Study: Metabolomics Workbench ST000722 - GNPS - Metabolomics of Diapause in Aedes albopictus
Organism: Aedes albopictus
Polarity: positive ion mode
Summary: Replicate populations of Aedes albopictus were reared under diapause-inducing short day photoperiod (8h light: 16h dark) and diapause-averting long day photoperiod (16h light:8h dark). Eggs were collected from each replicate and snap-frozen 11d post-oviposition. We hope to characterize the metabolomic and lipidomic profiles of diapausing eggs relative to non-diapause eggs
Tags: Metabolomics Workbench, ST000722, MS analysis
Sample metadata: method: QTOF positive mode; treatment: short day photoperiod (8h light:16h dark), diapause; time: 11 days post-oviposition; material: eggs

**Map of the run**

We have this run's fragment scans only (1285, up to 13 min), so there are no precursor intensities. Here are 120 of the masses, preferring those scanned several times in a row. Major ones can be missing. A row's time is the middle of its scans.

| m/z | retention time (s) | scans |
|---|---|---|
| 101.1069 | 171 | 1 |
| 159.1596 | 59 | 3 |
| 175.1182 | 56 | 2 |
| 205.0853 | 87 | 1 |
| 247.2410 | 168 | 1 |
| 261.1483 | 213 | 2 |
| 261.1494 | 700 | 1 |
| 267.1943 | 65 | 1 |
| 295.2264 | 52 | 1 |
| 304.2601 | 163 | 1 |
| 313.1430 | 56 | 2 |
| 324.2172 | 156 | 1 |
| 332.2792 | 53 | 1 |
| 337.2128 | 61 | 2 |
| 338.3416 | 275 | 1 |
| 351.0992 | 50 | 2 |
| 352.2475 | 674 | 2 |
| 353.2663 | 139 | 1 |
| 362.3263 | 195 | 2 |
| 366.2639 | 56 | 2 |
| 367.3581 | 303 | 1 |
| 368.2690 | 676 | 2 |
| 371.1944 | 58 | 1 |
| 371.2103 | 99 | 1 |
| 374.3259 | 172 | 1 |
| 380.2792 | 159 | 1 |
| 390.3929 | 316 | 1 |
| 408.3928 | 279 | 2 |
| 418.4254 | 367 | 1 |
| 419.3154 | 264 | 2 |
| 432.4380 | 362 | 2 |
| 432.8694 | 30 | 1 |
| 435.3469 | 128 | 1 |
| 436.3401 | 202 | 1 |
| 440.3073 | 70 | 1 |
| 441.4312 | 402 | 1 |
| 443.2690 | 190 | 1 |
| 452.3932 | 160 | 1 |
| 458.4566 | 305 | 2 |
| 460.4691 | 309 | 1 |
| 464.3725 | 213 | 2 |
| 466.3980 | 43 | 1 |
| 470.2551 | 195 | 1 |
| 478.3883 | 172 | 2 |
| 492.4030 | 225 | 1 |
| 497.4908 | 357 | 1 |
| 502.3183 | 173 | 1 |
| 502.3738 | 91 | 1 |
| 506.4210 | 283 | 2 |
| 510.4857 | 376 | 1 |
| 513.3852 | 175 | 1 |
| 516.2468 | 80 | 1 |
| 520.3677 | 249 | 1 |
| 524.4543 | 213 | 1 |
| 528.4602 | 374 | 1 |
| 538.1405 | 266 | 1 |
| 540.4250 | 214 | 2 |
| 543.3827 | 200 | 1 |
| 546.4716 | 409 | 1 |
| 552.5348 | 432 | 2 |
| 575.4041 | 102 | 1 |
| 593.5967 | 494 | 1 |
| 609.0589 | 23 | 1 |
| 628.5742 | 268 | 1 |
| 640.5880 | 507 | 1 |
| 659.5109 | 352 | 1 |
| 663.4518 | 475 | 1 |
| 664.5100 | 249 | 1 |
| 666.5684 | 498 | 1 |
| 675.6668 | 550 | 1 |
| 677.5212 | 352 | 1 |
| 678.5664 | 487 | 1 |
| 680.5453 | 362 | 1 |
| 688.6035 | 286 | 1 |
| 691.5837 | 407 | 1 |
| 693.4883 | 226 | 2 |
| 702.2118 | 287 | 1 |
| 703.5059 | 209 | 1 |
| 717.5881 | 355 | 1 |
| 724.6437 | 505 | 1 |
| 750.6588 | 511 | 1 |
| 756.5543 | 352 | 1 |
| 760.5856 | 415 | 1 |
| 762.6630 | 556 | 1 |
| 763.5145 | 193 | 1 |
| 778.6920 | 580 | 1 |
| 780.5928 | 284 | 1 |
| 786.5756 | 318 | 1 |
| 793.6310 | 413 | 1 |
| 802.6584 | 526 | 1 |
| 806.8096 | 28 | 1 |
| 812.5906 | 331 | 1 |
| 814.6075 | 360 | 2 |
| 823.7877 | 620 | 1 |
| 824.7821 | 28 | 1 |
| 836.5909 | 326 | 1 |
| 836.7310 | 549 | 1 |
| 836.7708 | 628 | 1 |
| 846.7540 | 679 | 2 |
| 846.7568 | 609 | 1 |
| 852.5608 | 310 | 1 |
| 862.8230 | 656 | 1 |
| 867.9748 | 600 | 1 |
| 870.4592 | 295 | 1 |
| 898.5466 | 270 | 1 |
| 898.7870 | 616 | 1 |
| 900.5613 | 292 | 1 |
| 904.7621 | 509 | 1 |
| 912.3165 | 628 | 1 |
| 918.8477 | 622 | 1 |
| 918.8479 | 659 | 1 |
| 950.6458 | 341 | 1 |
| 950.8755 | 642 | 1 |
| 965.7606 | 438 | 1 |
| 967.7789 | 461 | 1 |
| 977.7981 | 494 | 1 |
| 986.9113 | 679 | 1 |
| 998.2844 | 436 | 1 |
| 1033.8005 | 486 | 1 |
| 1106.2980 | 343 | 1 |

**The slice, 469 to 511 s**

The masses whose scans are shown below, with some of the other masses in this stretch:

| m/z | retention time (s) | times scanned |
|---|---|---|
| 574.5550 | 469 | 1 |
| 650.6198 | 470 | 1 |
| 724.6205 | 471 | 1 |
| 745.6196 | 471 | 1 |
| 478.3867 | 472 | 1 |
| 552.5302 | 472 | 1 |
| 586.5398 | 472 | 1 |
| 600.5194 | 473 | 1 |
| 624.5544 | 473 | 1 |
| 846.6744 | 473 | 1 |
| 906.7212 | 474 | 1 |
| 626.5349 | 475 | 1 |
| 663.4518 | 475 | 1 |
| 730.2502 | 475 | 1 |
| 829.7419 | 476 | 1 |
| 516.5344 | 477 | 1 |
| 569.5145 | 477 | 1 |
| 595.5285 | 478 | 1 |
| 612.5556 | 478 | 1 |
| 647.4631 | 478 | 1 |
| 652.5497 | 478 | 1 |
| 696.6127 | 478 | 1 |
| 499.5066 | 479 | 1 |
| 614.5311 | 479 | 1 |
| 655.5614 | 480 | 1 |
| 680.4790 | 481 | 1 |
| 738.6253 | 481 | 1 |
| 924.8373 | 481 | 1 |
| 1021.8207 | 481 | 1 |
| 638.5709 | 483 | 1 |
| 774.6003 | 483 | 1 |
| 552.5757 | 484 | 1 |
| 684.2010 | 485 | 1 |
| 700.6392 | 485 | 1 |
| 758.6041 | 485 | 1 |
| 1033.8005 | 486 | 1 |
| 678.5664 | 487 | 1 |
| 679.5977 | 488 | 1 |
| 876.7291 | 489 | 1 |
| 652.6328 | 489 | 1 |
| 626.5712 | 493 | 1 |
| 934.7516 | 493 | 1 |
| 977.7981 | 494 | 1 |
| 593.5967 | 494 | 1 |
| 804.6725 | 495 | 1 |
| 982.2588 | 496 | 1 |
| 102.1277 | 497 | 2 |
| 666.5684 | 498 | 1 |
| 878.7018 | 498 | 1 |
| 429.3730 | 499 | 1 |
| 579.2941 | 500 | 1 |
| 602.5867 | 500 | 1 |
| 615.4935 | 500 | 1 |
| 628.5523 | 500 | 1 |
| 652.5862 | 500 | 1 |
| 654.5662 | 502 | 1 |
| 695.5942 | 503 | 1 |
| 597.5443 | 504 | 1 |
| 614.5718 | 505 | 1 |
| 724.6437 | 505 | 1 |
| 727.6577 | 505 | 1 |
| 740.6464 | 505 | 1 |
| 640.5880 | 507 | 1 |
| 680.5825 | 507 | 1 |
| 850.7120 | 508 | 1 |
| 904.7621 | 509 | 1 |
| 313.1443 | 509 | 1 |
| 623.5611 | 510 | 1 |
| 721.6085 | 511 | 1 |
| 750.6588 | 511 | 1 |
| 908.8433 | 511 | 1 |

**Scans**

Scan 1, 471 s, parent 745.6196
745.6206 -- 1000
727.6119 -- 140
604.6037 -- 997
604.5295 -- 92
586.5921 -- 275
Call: Likely formula C42H85N2O6P ([M+H]+, ion C42H86N2O6P+).
Assigned peaks:
- 586.5921: C40H76NO+
- 604.6037: C40H78NO2+
- 727.6119: C42H84N2O5P+ (H2O lost)
- 745.6206: C42H86N2O6P+ (precursor)

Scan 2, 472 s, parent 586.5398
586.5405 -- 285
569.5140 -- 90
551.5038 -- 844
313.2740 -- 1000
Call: Fragments are those of a diacylglycerol. Mass fits DG 16:0_16:0, C35H68O5, as [M+NH4]+.
Assigned peaks:
- 313.2740: C19H37O3+
- 551.5038: C35H67O4+ (H2O + NH3 lost)
- 569.5140: C35H69O5+ (NH3 lost)
- 586.5405: C35H72NO5+ (precursor)

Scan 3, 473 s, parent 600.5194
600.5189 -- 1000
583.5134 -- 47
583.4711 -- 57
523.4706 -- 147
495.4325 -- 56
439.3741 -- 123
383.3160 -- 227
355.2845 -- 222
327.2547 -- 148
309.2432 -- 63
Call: Ion formula probably C35H70NO6+. Class: Glycerolipids.
Assigned peaks:
- 309.2432: C19H33O3+
- 327.2547: C22H33NO+•
- 355.2845: C21H39O4+
- 383.3160: C23H43O4+
- 523.4706: C33H63O4+ (C2H7NO2 lost)
- 600.5189: C35H70NO6+ (precursor)

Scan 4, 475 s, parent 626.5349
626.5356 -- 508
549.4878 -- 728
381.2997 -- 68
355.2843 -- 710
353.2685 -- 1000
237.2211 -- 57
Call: Ion formula probably C37H72NO6+.
Assigned peaks:
- 237.2211: C16H29O+
- 353.2685: C21H37O4+
- 355.2843: C21H39O4+
- 381.2997: C23H41O4+
- 549.4878: C35H65O4+ (C2H7NO2 lost)
- 626.5356: C37H72NO6+ (precursor)

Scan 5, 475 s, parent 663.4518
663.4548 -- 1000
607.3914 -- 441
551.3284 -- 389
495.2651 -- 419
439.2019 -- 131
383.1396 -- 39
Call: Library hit: Tris(2,4-di-tert-butylphenyl)phosphate; C42H63O4P; [M+H]+; c1c(C(C)(C)C)ccc(OP(=O)(Oc2ccc(C(C)(C)C)cc2C(C)(C)C)Oc2ccc(C(C)(C)C)cc2C(C)(C)C)c1C(C)(C)C.
Assigned peaks:
- 383.1396: C22H24O4P+
- 439.2019: C26H32O4P+
- 495.2651: C30H40O4P+
- 551.3284: C34H48O4P+
- 607.3914: C38H56O4P+ (C4H8 lost)
- 663.4548: C42H64O4P+ (precursor)

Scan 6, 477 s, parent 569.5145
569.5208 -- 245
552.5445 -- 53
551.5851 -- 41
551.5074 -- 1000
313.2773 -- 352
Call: Ion formula probably C35H69O5+. This ion alone may not settle the call.

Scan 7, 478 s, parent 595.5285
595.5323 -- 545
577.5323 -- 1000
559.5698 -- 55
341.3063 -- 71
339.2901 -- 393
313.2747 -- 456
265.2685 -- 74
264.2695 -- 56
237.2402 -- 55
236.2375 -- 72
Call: Composition C37H71O5+; not identified further. This scan alone may not settle the call.

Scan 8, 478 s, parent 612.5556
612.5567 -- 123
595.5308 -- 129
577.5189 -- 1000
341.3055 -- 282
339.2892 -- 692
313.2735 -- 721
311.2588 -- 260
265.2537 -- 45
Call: diacylglycerol; DG 34:1; C37H70O5; [M+NH4]+.
Assigned peaks:
- 265.2537: C18H33O+
- 311.2588: C19H35O3+
- 313.2735: C19H37O3+
- 339.2892: C21H39O3+
- 341.3055: C21H41O3+
- 577.5189: C37H69O4+ (H2O + NH3 lost)
- 595.5308: C37H71O5+ (NH3 lost)
- 612.5567: C37H74NO5+ (precursor)

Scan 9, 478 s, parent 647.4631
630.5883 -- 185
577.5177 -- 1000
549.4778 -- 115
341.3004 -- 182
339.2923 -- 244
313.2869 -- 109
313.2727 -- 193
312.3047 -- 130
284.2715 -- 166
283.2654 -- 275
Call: Ion formula probably C35H68O8P+. This scan alone may not settle the call.

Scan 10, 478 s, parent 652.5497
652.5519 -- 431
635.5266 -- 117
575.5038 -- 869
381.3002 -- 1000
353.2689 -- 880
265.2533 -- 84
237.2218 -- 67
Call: Likely formula C39H70O6 ([M+NH4]+, ion C39H74NO6+).
Assigned peaks:
- 237.2218: C16H29O+
- 265.2533: C18H33O+
- 353.2689: C21H37O4+
- 381.3002: C23H41O4+
- 575.5038: C37H67O4+ (C2H7NO2 lost)
- 635.5266: C39H71O6+ (NH3 lost)
- 652.5519: C39H74NO6+ (precursor)

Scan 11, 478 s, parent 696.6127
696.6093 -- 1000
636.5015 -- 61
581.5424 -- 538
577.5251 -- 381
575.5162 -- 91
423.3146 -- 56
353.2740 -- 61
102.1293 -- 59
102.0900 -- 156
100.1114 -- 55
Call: Small ions: 100.1114 C6H14N+.

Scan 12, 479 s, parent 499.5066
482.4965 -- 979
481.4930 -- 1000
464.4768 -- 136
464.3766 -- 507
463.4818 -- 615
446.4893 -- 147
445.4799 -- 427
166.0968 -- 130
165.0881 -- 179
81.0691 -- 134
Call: Small ions: 166.0968 C8H12N3O+, 81.0691 C6H9+.

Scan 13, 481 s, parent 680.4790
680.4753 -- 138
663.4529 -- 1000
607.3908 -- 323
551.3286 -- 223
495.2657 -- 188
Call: Likely Tris(2,4-di-tert-butylphenyl)phosphate, CC(C)(C)c1ccc(OP(=O)(Oc2ccc(C(C)(C)C)cc2C(C)(C)C)Oc2ccc(C(C)(C)C)cc2C(C)(C)C)c(C(C)(C)C)c1 (C42H63O4P, [M+NH4]+).
Candidates for C42H63O4P [M+NH4]+, with the chance of each:
- Tris(2,4-di-tert-butylphenyl)phosphate, CC(C)(C)c1ccc(OP(=O)(Oc2ccc(C(C)(C)C)cc2C(C)(C)C)Oc2ccc(C(C)(C)C)cc2C(C)(C)C)c(C(C)(C)C)c1: 0.73
- tris(3,5-ditert-butylphenyl) phosphate, CC(C)(C)c1cc(OP(=O)(Oc2cc(C(C)(C)C)cc(C(C)(C)C)c2)Oc2cc(C(C)(C)C)cc(C(C)(C)C)c2)cc(C(C)(C)C)c1: 0.04
- other: 0.23
Assigned peaks:
- 495.2657: C30H40O4P+
- 551.3286: C34H48O4P+
- 607.3908: C38H56O4P+ (C4H11N lost)
- 663.4529: C42H64O4P+ (NH3 lost)
- 680.4753: C42H67NO4P+ (precursor)

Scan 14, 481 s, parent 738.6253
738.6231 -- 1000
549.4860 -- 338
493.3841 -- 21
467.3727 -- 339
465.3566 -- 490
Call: Tentatively CCCCCC=CCC=CCCCCCCCC(=O)OCC(CO)COC(=O)CCCC(=O)OC(CCCCCCCC)CCCCCCCC or a related isomer (C44H80O7, [M+NH4]+).
Assigned peaks:
- 465.3566: C28H49O5+
- 467.3727: C28H51O5+
- 549.4860: C35H65O4+
- 738.6231: C44H84NO7+ (precursor)

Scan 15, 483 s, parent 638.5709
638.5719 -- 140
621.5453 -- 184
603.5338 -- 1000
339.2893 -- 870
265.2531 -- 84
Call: Fragments are those of a diacylglycerol. Mass fits DG 18:1_18:1, C39H72O5, as [M+NH4]+.
Assigned peaks:
- 265.2531: C18H33O+
- 339.2893: C21H39O3+
- 603.5338: C39H71O4+ (H2O + NH3 lost)
- 621.5453: C39H73O5+ (NH3 lost)
- 638.5719: C39H76NO5+ (precursor)

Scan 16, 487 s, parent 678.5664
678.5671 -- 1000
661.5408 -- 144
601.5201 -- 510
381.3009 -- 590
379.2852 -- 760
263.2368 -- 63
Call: Ion formula probably C41H76NO6+.
Assigned peaks:
- 263.2368: C18H31O+
- 379.2852: C23H39O4+
- 381.3009: C23H41O4+
- 601.5201: C39H69O4+ (C2H7NO2 lost)
- 661.5408: C41H73O6+ (NH3 lost)
- 678.5671: C41H76NO6+ (precursor)

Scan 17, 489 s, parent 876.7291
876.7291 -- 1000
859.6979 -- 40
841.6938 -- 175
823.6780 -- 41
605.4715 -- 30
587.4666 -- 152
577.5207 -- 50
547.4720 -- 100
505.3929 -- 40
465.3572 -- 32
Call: Precursor loses NH3 to 859.6979, H2O + NH3 to 841.6938.

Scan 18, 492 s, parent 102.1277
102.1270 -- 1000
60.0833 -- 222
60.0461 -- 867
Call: Ion formula probably C6H16N+.

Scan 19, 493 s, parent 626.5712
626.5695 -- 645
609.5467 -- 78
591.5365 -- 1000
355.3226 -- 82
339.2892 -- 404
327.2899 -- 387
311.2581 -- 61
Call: Lipid: DG 17:0_18:1 (C38H72O5, [M+NH4]+).
Assigned peaks:
- 311.2581: C19H35O3+
- 327.2899: C20H39O3+
- 339.2892: C21H39O3+
- 591.5365: C38H71O4+ (H2O + NH3 lost)
- 609.5467: C38H73O5+ (NH3 lost)
- 626.5695: C38H76NO5+ (precursor)

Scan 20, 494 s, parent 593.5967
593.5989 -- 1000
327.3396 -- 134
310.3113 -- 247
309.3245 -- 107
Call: [M+H]+ of C38H76N2O2; probably CCCCCCCCCCCCCCCCCC(=O)NCCNC(=O)CCCCCCCCCCCCCCCCC or a near isomer. Class: Fatty Acyls.
Assigned peaks:
- 309.3245: C20H41N2+
- 310.3113: C20H40NO+
- 593.5989: C38H77N2O2+ (precursor)

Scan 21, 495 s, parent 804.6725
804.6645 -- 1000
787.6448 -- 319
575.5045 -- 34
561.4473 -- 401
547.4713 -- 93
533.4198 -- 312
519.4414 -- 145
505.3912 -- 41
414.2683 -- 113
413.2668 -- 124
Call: Ion formula probably C49H90NO7+.
Assigned peaks:
- 413.2668: C26H37O4+
- 519.4414: C33H59O4+
- 533.4198: C33H57O5+
- 547.4713: C35H63O4+
- 561.4473: C35H61O5+
- 575.5045: C37H67O4+
- 787.6448: C49H87O7+ (NH3 lost)
- 804.6645: C49H90NO7+ (precursor)

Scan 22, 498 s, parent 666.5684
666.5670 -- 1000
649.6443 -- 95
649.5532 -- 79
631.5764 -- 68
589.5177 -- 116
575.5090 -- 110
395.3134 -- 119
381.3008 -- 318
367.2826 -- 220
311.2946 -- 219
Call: Ion formula probably C40H76NO6+.
Assigned peaks:
- 311.2946: C20H39O2+
- 367.2826: C22H39O4+
- 381.3008: C23H41O4+
- 395.3134: C24H43O4+
- 589.5177: C38H69O4+ (C2H7NO2 lost)
- 666.5670: C40H76NO6+ (precursor)

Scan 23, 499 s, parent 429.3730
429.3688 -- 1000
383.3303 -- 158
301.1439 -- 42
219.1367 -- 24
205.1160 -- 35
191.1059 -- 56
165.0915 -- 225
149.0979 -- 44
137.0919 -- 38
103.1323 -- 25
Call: Precursor loses C2H6O to 383.3303. Formula candidates: C29H49O2+, score 0.82. Assuming C29H49O2+: assigned product ions: 383.3303 C27H43O+, 219.1367 C14H19O2+, 191.1059 C12H15O2+, 165.0915 C10H13O2+.

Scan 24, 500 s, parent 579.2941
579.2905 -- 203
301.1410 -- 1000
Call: Ion formula probably C32H44NaO8+. This scan alone may not settle the call.
Assigned peaks:
- 301.1410: C16H22NaO4+
- 579.2905: C32H44NaO8+ (precursor)

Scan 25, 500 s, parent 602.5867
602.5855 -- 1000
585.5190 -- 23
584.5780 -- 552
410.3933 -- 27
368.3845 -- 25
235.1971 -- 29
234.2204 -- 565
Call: Ion formula probably C40H76NO2+.
Assigned peaks:
- 234.2204: C16H28N+
- 584.5780: C40H74NO+ (H2O lost)
- 602.5855: C40H76NO2+ (precursor)

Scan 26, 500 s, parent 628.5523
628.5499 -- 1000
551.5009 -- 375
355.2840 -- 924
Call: Likely formula C37H70O6 ([M+NH4]+, ion C37H74NO6+). Class: Glycerolipids.
Assigned peaks:
- 355.2840: C21H39O4+
- 551.5009: C35H67O4+ (C2H7NO2 lost)
- 628.5499: C37H74NO6+ (precursor)

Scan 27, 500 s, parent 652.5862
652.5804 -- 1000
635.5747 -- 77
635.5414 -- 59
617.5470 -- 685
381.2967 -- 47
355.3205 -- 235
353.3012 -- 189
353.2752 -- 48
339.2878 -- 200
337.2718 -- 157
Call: DG 37:2, C40H74O5, [M+NH4]+; diacylglycerol by its class-specific fragments.
Assigned peaks:
- 337.2718: C21H37O3+
- 339.2878: C21H39O3+
- 355.3205: C22H43O3+
- 617.5470: C40H73O4+ (H2O + NH3 lost)
- 652.5804: C40H78NO5+ (precursor)

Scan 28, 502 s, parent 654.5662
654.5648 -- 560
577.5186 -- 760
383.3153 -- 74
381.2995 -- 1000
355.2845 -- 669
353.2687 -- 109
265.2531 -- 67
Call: Likely formula C39H72O6 ([M+NH4]+, ion C39H76NO6+). Class: Glycerolipids.
Assigned peaks:
- 265.2531: C18H33O+
- 353.2687: C21H37O4+
- 355.2845: C21H39O4+
- 381.2995: C23H41O4+
- 383.3153: C23H43O4+
- 577.5186: C37H69O4+ (C2H7NO2 lost)
- 654.5648: C39H76NO6+ (precursor)

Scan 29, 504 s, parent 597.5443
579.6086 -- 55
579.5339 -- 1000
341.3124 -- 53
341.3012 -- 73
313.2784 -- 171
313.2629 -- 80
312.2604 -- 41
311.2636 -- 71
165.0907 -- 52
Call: Ion formula probably C37H73O5+.
Assigned peaks:
- 165.0907: C10H13O2+
- 579.5339: C37H71O4+ (H2O lost)

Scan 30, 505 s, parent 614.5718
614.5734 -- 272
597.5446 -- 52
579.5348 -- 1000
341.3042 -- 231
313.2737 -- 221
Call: Level 3: DG 16:0_18:0 | C37H72O5 | [M+NH4]+.
Assigned peaks:
- 313.2737: C19H37O3+
- 341.3042: C21H41O3+
- 579.5348: C37H71O4+ (H2O + NH3 lost)
- 597.5446: C37H73O5+ (NH3 lost)
- 614.5734: C37H76NO5+ (precursor)

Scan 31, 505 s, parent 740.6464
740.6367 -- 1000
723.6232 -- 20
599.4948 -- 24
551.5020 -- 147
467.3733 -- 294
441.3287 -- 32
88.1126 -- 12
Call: Ion formula probably C44H86NO7+.
Assigned peaks:
- 467.3733: C28H51O5+
- 551.5020: C35H67O4+
- 740.6367: C44H86NO7+ (precursor)

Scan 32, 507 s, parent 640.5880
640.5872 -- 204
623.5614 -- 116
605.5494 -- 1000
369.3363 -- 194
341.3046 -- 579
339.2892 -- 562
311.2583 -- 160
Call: Level 3: DG 36:1 | C39H74O5 | [M+NH4]+.
Assigned peaks:
- 311.2583: C19H35O3+
- 339.2892: C21H39O3+
- 341.3046: C21H41O3+
- 369.3363: C23H45O3+
- 605.5494: C39H73O4+ (H2O + NH3 lost)
- 623.5614: C39H75O5+ (NH3 lost)
- 640.5872: C39H78NO5+ (precursor)

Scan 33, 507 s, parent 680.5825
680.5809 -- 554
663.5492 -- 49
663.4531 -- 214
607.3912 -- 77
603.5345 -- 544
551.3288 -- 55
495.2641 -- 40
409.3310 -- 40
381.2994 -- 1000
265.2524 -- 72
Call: Ion formula probably C41H78NO6+.
Assigned peaks:
- 265.2524: C18H33O+
- 381.2994: C23H41O4+
- 409.3310: C25H45O4+
- 603.5345: C39H71O4+ (C2H7NO2 lost)
- 680.5809: C41H78NO6+ (precursor)

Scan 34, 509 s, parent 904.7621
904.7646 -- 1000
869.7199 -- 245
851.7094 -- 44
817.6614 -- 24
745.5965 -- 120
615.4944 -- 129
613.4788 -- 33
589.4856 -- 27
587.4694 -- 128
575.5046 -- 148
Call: Likely formula C55H98O8 ([M+NH4]+, ion C55H102NO8+).
Assigned peaks:
- 575.5046: C37H67O4+
- 587.4694: C37H63O5+
- 615.4944: C39H67O5+
- 745.5965: C46H81O7+
- 851.7094: C55H95O6+ (2 H2O + NH3 lost)
- 869.7199: C55H97O7+ (H2O + NH3 lost)
- 904.7646: C55H102NO8+ (precursor)

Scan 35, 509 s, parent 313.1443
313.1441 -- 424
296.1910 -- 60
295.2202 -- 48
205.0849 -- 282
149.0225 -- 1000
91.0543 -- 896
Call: [M+H]+ of C19H20O4; probably Benzyl butyl phthalate, CCCCOC(=O)c1ccccc1C(=O)OCc1ccccc1 or a near isomer.
Candidates for C19H20O4 [M+H]+, with the chance of each:
- Benzyl butyl phthalate, CCCCOC(=O)c1ccccc1C(=O)OCc1ccccc1: 0.45
- other: 0.55
Assigned peaks:
- 91.0543: C7H7+
- 149.0225: C8H5O3+
- 205.0849: C12H13O3+
- 313.1441: C19H21O4+ (precursor)

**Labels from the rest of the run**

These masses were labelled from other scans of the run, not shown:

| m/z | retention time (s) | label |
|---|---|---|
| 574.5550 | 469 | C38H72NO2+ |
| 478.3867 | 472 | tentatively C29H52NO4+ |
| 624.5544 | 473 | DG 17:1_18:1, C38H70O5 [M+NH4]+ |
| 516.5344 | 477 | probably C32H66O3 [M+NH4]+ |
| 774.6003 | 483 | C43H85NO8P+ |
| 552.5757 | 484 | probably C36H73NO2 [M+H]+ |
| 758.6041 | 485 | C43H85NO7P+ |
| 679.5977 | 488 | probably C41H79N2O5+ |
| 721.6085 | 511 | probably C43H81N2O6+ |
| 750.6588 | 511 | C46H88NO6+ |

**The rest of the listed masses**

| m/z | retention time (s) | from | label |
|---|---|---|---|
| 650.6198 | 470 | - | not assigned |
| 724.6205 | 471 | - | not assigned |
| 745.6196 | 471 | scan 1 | probably C42H85N2O6P [M+H]+ |
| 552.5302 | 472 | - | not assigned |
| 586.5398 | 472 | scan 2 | DG 16:0_16:0, C35H68O5 [M+NH4]+ |
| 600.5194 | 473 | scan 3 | tentatively C35H70NO6+ |
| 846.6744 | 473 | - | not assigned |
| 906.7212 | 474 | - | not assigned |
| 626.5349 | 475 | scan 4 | tentatively C37H72NO6+ |
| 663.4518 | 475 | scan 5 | putatively Tris(2,4-di-tert-butylphenyl)phosphate, C42H63O4P [M+H]+, usually a lab contaminant |
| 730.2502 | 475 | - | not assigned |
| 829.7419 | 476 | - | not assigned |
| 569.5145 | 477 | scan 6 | tentatively C35H69O5+ |
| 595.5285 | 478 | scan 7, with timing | probably [M+H]+ of the molecule that gives 612.5556 (DG 34:1) |
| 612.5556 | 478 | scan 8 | DG 34:1, C37H70O5 [M+NH4]+ |
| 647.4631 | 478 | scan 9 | tentatively C35H68O8P+ |
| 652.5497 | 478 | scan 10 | probably C39H70O6 [M+NH4]+ |
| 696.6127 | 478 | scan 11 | not assigned |
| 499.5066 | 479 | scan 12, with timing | probably [M+H]+ of the molecule that gives 516.5344 (C32H66O3) |
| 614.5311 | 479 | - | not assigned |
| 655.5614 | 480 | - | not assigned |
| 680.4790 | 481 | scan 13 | likely Tris(2,4-di-tert-butylphenyl)phosphate, C42H63O4P [M+NH4]+, usually a lab contaminant |
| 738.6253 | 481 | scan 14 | tentatively CCCCCC=CCC=CCCCCCCCC(=O)OCC(CO)COC(=O)CCCC(=O)OC(CCCCCCCC)CCCCCCCC or an isomer, C44H80O7 [M+NH4]+ |
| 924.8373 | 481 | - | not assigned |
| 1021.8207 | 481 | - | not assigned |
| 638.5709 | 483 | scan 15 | DG 18:1_18:1, C39H72O5 [M+NH4]+ |
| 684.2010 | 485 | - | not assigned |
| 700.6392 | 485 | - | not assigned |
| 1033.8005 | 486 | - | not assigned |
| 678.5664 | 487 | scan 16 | tentatively C41H76NO6+ |
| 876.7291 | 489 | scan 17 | not assigned |
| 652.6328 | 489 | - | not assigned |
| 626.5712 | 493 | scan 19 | DG 17:0_18:1, C38H72O5 [M+NH4]+ |
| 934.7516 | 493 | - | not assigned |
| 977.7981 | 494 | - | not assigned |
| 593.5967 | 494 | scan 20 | likely CCCCCCCCCCCCCCCCCC(=O)NCCNC(=O)CCCCCCCCCCCCCCCCC or an isomer, C38H76N2O2 [M+H]+, usually a lab contaminant |
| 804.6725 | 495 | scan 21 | tentatively C49H90NO7+ |
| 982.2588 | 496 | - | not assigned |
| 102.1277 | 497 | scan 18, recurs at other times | tentatively C6H16N+ (perhaps background, or a peak's tail) |
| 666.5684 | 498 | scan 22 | tentatively C40H76NO6+ |
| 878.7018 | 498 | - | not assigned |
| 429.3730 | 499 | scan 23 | not assigned |
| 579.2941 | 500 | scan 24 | tentatively C32H44NaO8+ |
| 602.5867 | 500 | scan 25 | tentatively C40H76NO2+ |
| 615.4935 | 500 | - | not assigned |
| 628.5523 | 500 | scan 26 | probably C37H70O6 [M+NH4]+ |
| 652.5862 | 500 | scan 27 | DG 37:2, C40H74O5 [M+NH4]+ |
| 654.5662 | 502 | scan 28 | probably C39H72O6 [M+NH4]+ |
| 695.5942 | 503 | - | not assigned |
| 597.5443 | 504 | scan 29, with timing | probably [M+H]+ of the molecule that gives 614.5718 (DG 16:0_18:0) |
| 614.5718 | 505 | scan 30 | DG 16:0_18:0, C37H72O5 [M+NH4]+ |
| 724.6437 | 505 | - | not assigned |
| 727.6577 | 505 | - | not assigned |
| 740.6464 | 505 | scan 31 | tentatively C44H86NO7+ |
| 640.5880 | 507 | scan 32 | DG 36:1, C39H74O5 [M+NH4]+ |
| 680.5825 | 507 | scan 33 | tentatively C41H78NO6+ |
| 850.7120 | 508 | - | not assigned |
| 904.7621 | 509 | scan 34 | probably C55H98O8 [M+NH4]+ |
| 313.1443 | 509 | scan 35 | likely Benzyl butyl phthalate or an isomer, C19H20O4 [M+H]+, usually a lab contaminant |
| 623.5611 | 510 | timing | probably [M+H]+ of the molecule that gives 640.5880 (DG 36:1) |
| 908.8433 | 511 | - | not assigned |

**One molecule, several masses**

- At 477 s, 2 masses probably come from one molecule, C32H66O3: 516.5344 [M+NH4]+ and 499.5066 [M+H]+.
- At 478 s, 2 masses probably come from one molecule, DG 34:1 (C37H70O5): 612.5556 [M+NH4]+ and 595.5285 [M+H]+.
- At 505 s, 2 masses probably come from one molecule, DG 16:0_18:0 (C37H72O5): 614.5718 [M+NH4]+ and 597.5443 [M+H]+.
- At 507 s, 2 masses probably come from one molecule, DG 36:1 (C39H74O5): 640.5880 [M+NH4]+ and 623.5611 [M+H]+.